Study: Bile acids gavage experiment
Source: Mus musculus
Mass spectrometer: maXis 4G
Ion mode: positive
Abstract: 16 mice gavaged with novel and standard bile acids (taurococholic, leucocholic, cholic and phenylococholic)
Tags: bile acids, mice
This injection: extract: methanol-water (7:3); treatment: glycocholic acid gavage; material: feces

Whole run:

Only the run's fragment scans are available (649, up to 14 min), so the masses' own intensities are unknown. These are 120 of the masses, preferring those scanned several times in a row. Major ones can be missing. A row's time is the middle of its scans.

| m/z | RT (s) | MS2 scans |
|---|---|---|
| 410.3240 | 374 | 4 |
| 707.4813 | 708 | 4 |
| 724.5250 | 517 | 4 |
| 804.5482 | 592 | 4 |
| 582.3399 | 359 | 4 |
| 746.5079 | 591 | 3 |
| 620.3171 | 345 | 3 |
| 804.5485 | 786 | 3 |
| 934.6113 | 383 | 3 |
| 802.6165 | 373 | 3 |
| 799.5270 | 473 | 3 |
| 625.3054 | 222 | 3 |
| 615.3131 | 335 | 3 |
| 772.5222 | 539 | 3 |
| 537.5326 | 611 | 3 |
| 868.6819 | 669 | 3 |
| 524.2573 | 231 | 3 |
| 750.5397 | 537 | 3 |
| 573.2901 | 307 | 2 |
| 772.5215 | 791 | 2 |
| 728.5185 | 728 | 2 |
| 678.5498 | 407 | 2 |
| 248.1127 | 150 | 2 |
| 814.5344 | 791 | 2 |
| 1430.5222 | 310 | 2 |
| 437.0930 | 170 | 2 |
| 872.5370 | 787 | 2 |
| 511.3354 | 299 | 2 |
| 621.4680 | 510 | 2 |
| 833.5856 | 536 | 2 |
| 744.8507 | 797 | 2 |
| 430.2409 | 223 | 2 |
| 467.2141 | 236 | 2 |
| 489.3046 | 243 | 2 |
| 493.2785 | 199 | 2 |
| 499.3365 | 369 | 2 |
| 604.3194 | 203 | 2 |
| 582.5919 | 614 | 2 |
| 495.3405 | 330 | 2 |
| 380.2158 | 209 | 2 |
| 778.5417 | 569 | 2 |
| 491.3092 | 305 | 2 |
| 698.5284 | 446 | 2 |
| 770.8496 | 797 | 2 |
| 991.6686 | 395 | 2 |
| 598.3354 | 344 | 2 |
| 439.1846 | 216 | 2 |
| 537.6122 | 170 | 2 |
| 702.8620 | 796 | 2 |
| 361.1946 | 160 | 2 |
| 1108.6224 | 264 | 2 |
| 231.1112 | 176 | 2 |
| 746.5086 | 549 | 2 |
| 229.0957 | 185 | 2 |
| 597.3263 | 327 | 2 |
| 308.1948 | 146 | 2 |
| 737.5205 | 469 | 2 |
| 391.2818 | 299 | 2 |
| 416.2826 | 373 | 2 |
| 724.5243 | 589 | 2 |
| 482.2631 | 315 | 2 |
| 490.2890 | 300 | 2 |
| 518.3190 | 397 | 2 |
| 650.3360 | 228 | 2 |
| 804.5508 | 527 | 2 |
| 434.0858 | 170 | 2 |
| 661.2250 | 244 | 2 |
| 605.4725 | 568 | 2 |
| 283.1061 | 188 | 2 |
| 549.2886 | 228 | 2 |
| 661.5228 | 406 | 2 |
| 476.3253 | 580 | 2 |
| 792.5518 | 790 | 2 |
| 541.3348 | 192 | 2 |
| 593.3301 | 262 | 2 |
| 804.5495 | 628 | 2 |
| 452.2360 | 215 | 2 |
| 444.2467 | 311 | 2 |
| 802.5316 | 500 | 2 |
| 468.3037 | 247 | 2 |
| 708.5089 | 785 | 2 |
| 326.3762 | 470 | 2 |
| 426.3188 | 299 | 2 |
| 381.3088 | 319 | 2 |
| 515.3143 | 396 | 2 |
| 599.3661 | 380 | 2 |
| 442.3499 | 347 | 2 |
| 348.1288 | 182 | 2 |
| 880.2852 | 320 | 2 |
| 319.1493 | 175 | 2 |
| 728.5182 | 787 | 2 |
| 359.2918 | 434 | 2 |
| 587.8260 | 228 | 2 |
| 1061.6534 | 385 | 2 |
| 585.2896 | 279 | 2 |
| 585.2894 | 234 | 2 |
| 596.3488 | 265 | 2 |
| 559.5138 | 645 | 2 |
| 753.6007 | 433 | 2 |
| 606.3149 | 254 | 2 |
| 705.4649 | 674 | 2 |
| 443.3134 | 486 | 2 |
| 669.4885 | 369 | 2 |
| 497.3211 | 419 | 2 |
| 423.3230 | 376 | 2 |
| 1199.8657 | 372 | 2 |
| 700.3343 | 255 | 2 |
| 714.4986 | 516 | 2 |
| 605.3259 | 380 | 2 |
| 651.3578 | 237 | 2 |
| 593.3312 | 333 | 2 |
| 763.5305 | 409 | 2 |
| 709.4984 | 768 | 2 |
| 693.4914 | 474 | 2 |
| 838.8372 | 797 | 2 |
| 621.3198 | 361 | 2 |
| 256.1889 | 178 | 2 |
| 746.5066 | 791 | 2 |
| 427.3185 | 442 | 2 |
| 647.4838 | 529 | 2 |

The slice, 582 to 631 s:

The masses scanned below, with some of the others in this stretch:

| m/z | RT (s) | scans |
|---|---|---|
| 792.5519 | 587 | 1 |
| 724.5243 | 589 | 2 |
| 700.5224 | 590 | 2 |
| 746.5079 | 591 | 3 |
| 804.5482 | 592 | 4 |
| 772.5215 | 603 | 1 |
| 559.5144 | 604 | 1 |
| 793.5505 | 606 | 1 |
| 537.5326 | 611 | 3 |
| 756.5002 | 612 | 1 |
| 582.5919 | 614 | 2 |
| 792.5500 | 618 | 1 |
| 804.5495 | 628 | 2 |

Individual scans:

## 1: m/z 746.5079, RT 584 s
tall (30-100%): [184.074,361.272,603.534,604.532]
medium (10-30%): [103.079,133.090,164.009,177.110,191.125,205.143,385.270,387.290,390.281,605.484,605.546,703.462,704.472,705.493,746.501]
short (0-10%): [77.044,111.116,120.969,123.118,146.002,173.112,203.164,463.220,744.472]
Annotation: Composition C41H74NNaO7P+; not identified further. Confidence 0.95. Class: Glycerophospholipids. Another ion of the same compound would help confirm this.
Assigned peaks:
- m/z 111.116 C8H15+
- m/z 120.969 C2H2O4P+
- m/z 123.118 C9H15+
- m/z 203.164 C11H23O3+
- m/z 205.143 C10H21O4+
- m/z 390.281 C27H36NO+
- m/z 463.220 C23H37NaO6P+
- m/z 703.462 C39H69NaO7P+
- m/z 746.501 C41H74NNaO7P+ (precursor)

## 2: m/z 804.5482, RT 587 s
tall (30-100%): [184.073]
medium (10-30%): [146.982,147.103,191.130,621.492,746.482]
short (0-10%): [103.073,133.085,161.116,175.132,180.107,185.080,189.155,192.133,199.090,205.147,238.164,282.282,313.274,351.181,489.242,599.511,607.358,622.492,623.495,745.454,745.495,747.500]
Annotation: Likely the lipid PC 38:7 (C46H78NO8P, [M+H]+). Confidence 0.83.
Assigned peaks:
- m/z 147.103 C7H15O3+
- m/z 184.073 C5H15NO4P+
- m/z 238.164 C10H24NO5+
- m/z 621.492 C41H65O4+

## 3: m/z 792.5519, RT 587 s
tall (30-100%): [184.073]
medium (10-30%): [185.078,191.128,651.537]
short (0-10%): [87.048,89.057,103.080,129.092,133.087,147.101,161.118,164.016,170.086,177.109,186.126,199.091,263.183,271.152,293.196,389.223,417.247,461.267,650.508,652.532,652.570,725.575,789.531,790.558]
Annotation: Tentative composition C45H79NO8P+. Confidence 0.74. Class: Glycerophospholipids.
Assigned peaks:
- m/z 147.101 C7H15O3+
- m/z 161.118 C8H17O3+
- m/z 184.073 C5H15NO4P+
- m/z 186.126 C13H16N+
- m/z 191.128 C9H19O4+
- m/z 263.183 C13H27O5+
- m/z 271.152 C14H23O5+
- m/z 461.267 C23H42O7P+
- m/z 651.537 C43H71O4+

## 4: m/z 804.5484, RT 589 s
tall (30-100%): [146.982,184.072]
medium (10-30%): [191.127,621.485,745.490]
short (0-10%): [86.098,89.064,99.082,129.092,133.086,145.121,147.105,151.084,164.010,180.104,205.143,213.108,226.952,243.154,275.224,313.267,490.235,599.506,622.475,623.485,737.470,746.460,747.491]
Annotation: Likely the lipid PC 38:7 (C46H78NO8P, [M+H]+). Confidence 0.82.
Assigned peaks:
- m/z 129.092 C7H13O2+
- m/z 184.072 C5H15NO4P+
- m/z 191.127 C9H19O4+
- m/z 205.143 C10H21O4+

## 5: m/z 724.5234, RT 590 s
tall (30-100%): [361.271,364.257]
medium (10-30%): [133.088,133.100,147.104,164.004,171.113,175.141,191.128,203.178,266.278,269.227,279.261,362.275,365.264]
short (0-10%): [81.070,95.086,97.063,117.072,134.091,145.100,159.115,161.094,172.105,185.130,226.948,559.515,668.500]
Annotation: Composition C41H75NO7P+; not identified further. Confidence 0.98. Class: Glycerophospholipids.
Assigned peaks:
- m/z 81.070 C6H9+
- m/z 95.086 C7H11+
- m/z 133.100 C10H13+
- m/z 145.100 C11H13+
- m/z 161.094 C11H13O+
- m/z 191.128 C9H19O4+
- m/z 203.178 C15H23+
- m/z 269.227 C20H29+
- m/z 361.271 C23H37O3+
- m/z 668.500 C38H71NO6P+

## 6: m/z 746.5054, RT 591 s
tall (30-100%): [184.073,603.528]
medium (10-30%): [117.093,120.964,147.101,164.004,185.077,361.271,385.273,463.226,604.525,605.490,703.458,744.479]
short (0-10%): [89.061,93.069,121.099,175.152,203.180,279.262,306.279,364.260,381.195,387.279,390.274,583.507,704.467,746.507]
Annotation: Tentative composition C43H73NO7P+. This scan alone may not settle the call. Confidence 0.70.
Assigned peaks:
- m/z 93.069 C7H9+
- m/z 147.101 C7H15O3+
- m/z 184.073 C5H15NO4P+
- m/z 203.180 C15H23+
- m/z 306.279 C20H36NO+
- m/z 361.271 C23H37O3+
- m/z 390.274 C20H41NO4P+
- m/z 463.226 C25H36O6P+
- m/z 583.507 C39H67O3+
- m/z 704.467 C40H67NO7P+
- m/z 746.507 C43H73NO7P+ (precursor)

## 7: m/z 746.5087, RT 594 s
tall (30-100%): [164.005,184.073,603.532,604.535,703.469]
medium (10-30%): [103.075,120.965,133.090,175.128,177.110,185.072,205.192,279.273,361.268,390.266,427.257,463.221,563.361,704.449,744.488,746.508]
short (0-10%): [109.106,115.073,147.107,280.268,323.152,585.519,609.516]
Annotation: Composition C41H74NNaO7P+; not identified further. Confidence 0.92. Class: Glycerophospholipids. Another ion of the same compound would help confirm this.
Assigned peaks:
- m/z 103.075 C5H11O2+
- m/z 463.221 C23H37NaO6P+
- m/z 703.469 C39H69NaO7P+
- m/z 746.508 C41H74NNaO7P+ (precursor)

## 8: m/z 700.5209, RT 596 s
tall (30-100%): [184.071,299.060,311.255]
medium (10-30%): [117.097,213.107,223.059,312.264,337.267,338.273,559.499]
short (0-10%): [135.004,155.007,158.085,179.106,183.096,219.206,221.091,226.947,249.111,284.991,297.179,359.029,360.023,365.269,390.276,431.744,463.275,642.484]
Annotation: Tentative composition C39H75NO7P+. Confidence 0.56.
Assigned peaks:
- m/z 179.106 C11H15O2+
- m/z 249.111 C14H17O4+
- m/z 311.255 C19H35O3+
- m/z 365.269 C22H37O4+
- m/z 390.276 C20H41NO4P+
- m/z 642.484 C36H69NO6P+

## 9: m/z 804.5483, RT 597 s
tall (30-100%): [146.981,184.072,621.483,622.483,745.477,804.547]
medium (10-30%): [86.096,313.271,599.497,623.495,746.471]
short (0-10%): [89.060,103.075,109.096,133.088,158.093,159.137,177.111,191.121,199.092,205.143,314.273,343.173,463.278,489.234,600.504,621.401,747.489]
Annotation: Likely formula C44H80NO8P ([M+Na]+, ion C44H80NNaO8P+). Confidence 0.81. Class: Glycerophospholipids.
Assigned peaks:
- m/z 86.096 C5H12N+
- m/z 103.075 C5H11O2+
- m/z 146.981 C2H5NaO4P+
- m/z 158.093 C9H13NNa+
- m/z 159.137 C9H19O2+
- m/z 205.143 C10H21O4+
- m/z 313.271 C19H37O3+
- m/z 489.234 C25H39NaO6P+
- m/z 745.477 C41H71NaO8P+
- m/z 746.471 C40H70NNaO8P+
- m/z 747.489 C41H73NaO8P+
- m/z 804.547 C44H80NNaO8P+ (precursor)

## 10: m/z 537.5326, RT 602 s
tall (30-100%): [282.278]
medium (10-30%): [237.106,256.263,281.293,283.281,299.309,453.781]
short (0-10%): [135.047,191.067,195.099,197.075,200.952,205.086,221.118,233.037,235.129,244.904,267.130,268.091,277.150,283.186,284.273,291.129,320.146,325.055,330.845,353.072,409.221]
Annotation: Tentative composition C34H69N2O2+. Confidence 0.66.
Assigned peaks:
- m/z 256.263 C16H34NO+
- m/z 281.293 C18H37N2+
- m/z 282.278 C18H36NO+
Possible structures for C34H68N2O2 [M+H]+ (probability):
- N-[2-(hexadecanoylamino)ethyl]hexadecanamide, CCCCCCCCCCCCCCCC(=O)NCCNC(=O)CCCCCCCCCCCCCCC, p=22%
- 2-hexyl-N-[2-(2-hexyldecanoylamino)ethyl]decanamide, CCCCCCCCC(CCCCCC)C(=O)NCCNC(=O)C(CCCCCC)CCCCCCCC, p=3%
- something else, p=75%

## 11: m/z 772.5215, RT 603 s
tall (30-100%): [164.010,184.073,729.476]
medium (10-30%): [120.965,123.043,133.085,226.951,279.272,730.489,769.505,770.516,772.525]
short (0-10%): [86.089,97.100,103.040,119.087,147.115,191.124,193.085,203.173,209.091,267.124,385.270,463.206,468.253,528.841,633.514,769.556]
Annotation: Tentative composition C45H75NO7P+.
Assigned peaks:
- m/z 97.100 C7H13+
- m/z 103.040 C4H7O3+
- m/z 119.087 C9H11+
- m/z 123.043 C7H7O2+
- m/z 147.115 C11H15+
- m/z 164.010 C4H7NO4P+
- m/z 184.073 C5H15NO4P+
- m/z 193.085 C11H13O3+
- m/z 468.253 C24H39NO6P+
- m/z 772.525 C45H75NO7P+ (precursor)

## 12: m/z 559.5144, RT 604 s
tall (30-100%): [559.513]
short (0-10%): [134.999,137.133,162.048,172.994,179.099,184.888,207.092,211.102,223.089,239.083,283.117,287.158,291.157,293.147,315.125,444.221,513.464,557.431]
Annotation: Composition C34H68N2NaO2+; not identified further. Another ion of the same compound would help confirm this.

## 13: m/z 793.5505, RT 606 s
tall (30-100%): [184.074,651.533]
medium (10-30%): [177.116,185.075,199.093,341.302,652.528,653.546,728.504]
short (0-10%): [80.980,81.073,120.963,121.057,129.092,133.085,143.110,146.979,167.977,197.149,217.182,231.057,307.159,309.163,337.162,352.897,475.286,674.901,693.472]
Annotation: Tentative composition C45H79NO8P+. Confidence 0.76. Class: Glycerophospholipids. What was isolated is the M+1 isotope of that ion.

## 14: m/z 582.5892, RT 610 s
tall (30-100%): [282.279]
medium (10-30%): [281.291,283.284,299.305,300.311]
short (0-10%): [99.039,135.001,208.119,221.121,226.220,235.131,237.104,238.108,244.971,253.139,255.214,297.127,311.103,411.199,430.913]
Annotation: Tentative composition C36H76N3O2+. Confidence 0.51.
Assigned peaks:
- m/z 282.279 C18H36NO+
- m/z 299.305 C18H39N2O+
Possible structures for C36H72N2O2 [M+NH4]+ (probability):
- N-[2-(hexadecanoylamino)ethyl]octadecanamide, CCCCCCCCCCCCCCCCCC(=O)NCCNC(=O)CCCCCCCCCCCCCCC, p=43%
- something else, p=57%

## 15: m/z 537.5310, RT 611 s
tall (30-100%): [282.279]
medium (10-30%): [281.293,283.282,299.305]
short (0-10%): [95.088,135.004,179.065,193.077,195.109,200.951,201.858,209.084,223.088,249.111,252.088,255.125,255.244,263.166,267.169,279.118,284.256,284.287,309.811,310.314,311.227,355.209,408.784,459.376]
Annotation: [M+H]+ of C34H68N2O2; a weak lead is N-[2-(hexadecanoylamino)ethyl]hexadecanamide, CCCCCCCCCCCCCCCC(=O)NCCNC(=O)CCCCCCCCCCCCCCC or something close to it. Confidence 0.59. Class: Fatty Acyls. This scan alone may not settle the call.
Assigned peaks:
- m/z 281.293 C18H37N2+
- m/z 282.279 C18H36NO+
- m/z 299.305 C18H39N2O+

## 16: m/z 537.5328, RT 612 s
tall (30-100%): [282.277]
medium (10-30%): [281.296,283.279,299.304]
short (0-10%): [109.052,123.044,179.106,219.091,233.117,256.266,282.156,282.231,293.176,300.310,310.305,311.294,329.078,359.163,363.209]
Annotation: [M+H]+ of C34H68N2O2; a weak lead is N-[2-(hexadecanoylamino)ethyl]hexadecanamide, CCCCCCCCCCCCCCCC(=O)NCCNC(=O)CCCCCCCCCCCCCCC or something close to it. Confidence 0.70. Class: Fatty Acyls.
Assigned peaks:
- m/z 281.296 C18H37N2+
- m/z 282.277 C18H36NO+
- m/z 299.304 C18H39N2O+

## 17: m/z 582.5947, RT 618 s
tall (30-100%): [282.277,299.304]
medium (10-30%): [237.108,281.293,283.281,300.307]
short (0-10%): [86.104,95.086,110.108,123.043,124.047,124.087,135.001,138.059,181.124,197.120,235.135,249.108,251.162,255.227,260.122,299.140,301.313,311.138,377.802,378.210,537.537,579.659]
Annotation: [M+NH4]+ of C36H72N2O2; a weak lead is N-[2-(hexadecanoylamino)ethyl]octadecanamide, CCCCCCCCCCCCCCCCCC(=O)NCCNC(=O)CCCCCCCCCCCCCCC or something close to it. This scan alone may not settle the call. Confidence 0.57.
Assigned peaks:
- m/z 95.086 C7H11+
- m/z 123.043 C7H7O2+
- m/z 124.087 C6H10N3+
- m/z 281.293 C18H37N2+
- m/z 282.277 C18H36NO+
- m/z 299.304 C18H39N2O+
- m/z 537.537 C34H69N2O2+

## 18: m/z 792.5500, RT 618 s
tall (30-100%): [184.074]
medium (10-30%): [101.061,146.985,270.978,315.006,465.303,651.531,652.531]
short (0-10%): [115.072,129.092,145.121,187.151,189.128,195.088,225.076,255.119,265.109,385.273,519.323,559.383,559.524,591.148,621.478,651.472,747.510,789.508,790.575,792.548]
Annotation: Tentative composition C45H79NO8P+. Confidence 0.74. Class: Glycerophospholipids.
Assigned peaks:
- m/z 129.092 C7H13O2+
- m/z 146.985 C4H4O4P+
- m/z 189.128 C13H17O+
- m/z 225.076 C11H13O5+
- m/z 519.323 C30H48O5P+
- m/z 651.472 C38H68O6P+
- m/z 792.548 C45H79NO8P+ (precursor)

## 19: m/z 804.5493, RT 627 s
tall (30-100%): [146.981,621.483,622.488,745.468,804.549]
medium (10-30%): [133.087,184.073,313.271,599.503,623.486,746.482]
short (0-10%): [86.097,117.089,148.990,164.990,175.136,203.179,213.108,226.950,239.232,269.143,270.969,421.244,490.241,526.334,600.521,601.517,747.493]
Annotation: Likely formula C44H80NO8P ([M+Na]+, ion C44H80NNaO8P+). Confidence 0.79. Class: Glycerophospholipids.
Assigned peaks:
- m/z 86.097 C5H12N+
- m/z 146.981 C2H5NaO4P+
- m/z 203.179 C15H23+
- m/z 213.108 C9H18NaO4+
- m/z 313.271 C19H37O3+
- m/z 421.244 C22H39NaO4P+
- m/z 747.493 C41H73NaO8P+
- m/z 804.549 C44H80NNaO8P+ (precursor)

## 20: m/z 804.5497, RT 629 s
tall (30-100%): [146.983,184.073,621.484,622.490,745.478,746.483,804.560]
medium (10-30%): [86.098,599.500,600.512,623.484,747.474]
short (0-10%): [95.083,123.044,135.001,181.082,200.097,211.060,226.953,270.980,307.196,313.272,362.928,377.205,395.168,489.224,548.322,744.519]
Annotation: Likely formula C44H80NO8P ([M+Na]+, ion C44H80NNaO8P+). Confidence 0.79. Class: Glycerophospholipids.
Assigned peaks:
- m/z 123.044 C7H7O2+
- m/z 181.082 C8H14NaO3+
- m/z 211.060 C10H11O5+
- m/z 313.272 C19H37O3+
- m/z 745.478 C41H71NaO8P+

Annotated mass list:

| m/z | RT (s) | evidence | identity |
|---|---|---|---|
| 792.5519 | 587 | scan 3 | tentatively C45H79NO8P+ |
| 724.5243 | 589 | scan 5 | C41H75NO7P+ |
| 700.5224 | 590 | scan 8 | tentatively C39H75NO7P+ |
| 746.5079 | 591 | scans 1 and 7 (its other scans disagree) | probably C41H74NNaO7P+ |
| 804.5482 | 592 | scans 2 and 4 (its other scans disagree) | likely PC 38:7, C46H78NO8P [M+H]+ |
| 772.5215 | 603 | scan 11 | tentatively C45H75NO7P+ |
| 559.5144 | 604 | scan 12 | probably C34H68N2NaO2+ |
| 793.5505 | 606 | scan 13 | perhaps an isotope peak of C45H79NO8P+ |
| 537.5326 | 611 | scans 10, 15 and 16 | tentatively N-[2-(hexadecanoylamino)ethyl]hexadecanamide or an isomer, C34H68N2O2 [M+H]+, usually a lab contaminant |
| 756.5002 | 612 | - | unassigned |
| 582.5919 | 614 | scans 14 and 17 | tentatively N-[2-(hexadecanoylamino)ethyl]octadecanamide or an isomer, C36H72N2O2 [M+NH4]+, usually a lab contaminant |
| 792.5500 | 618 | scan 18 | tentatively C45H79NO8P+ |
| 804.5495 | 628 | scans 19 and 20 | probably C44H80NO8P [M+Na]+ |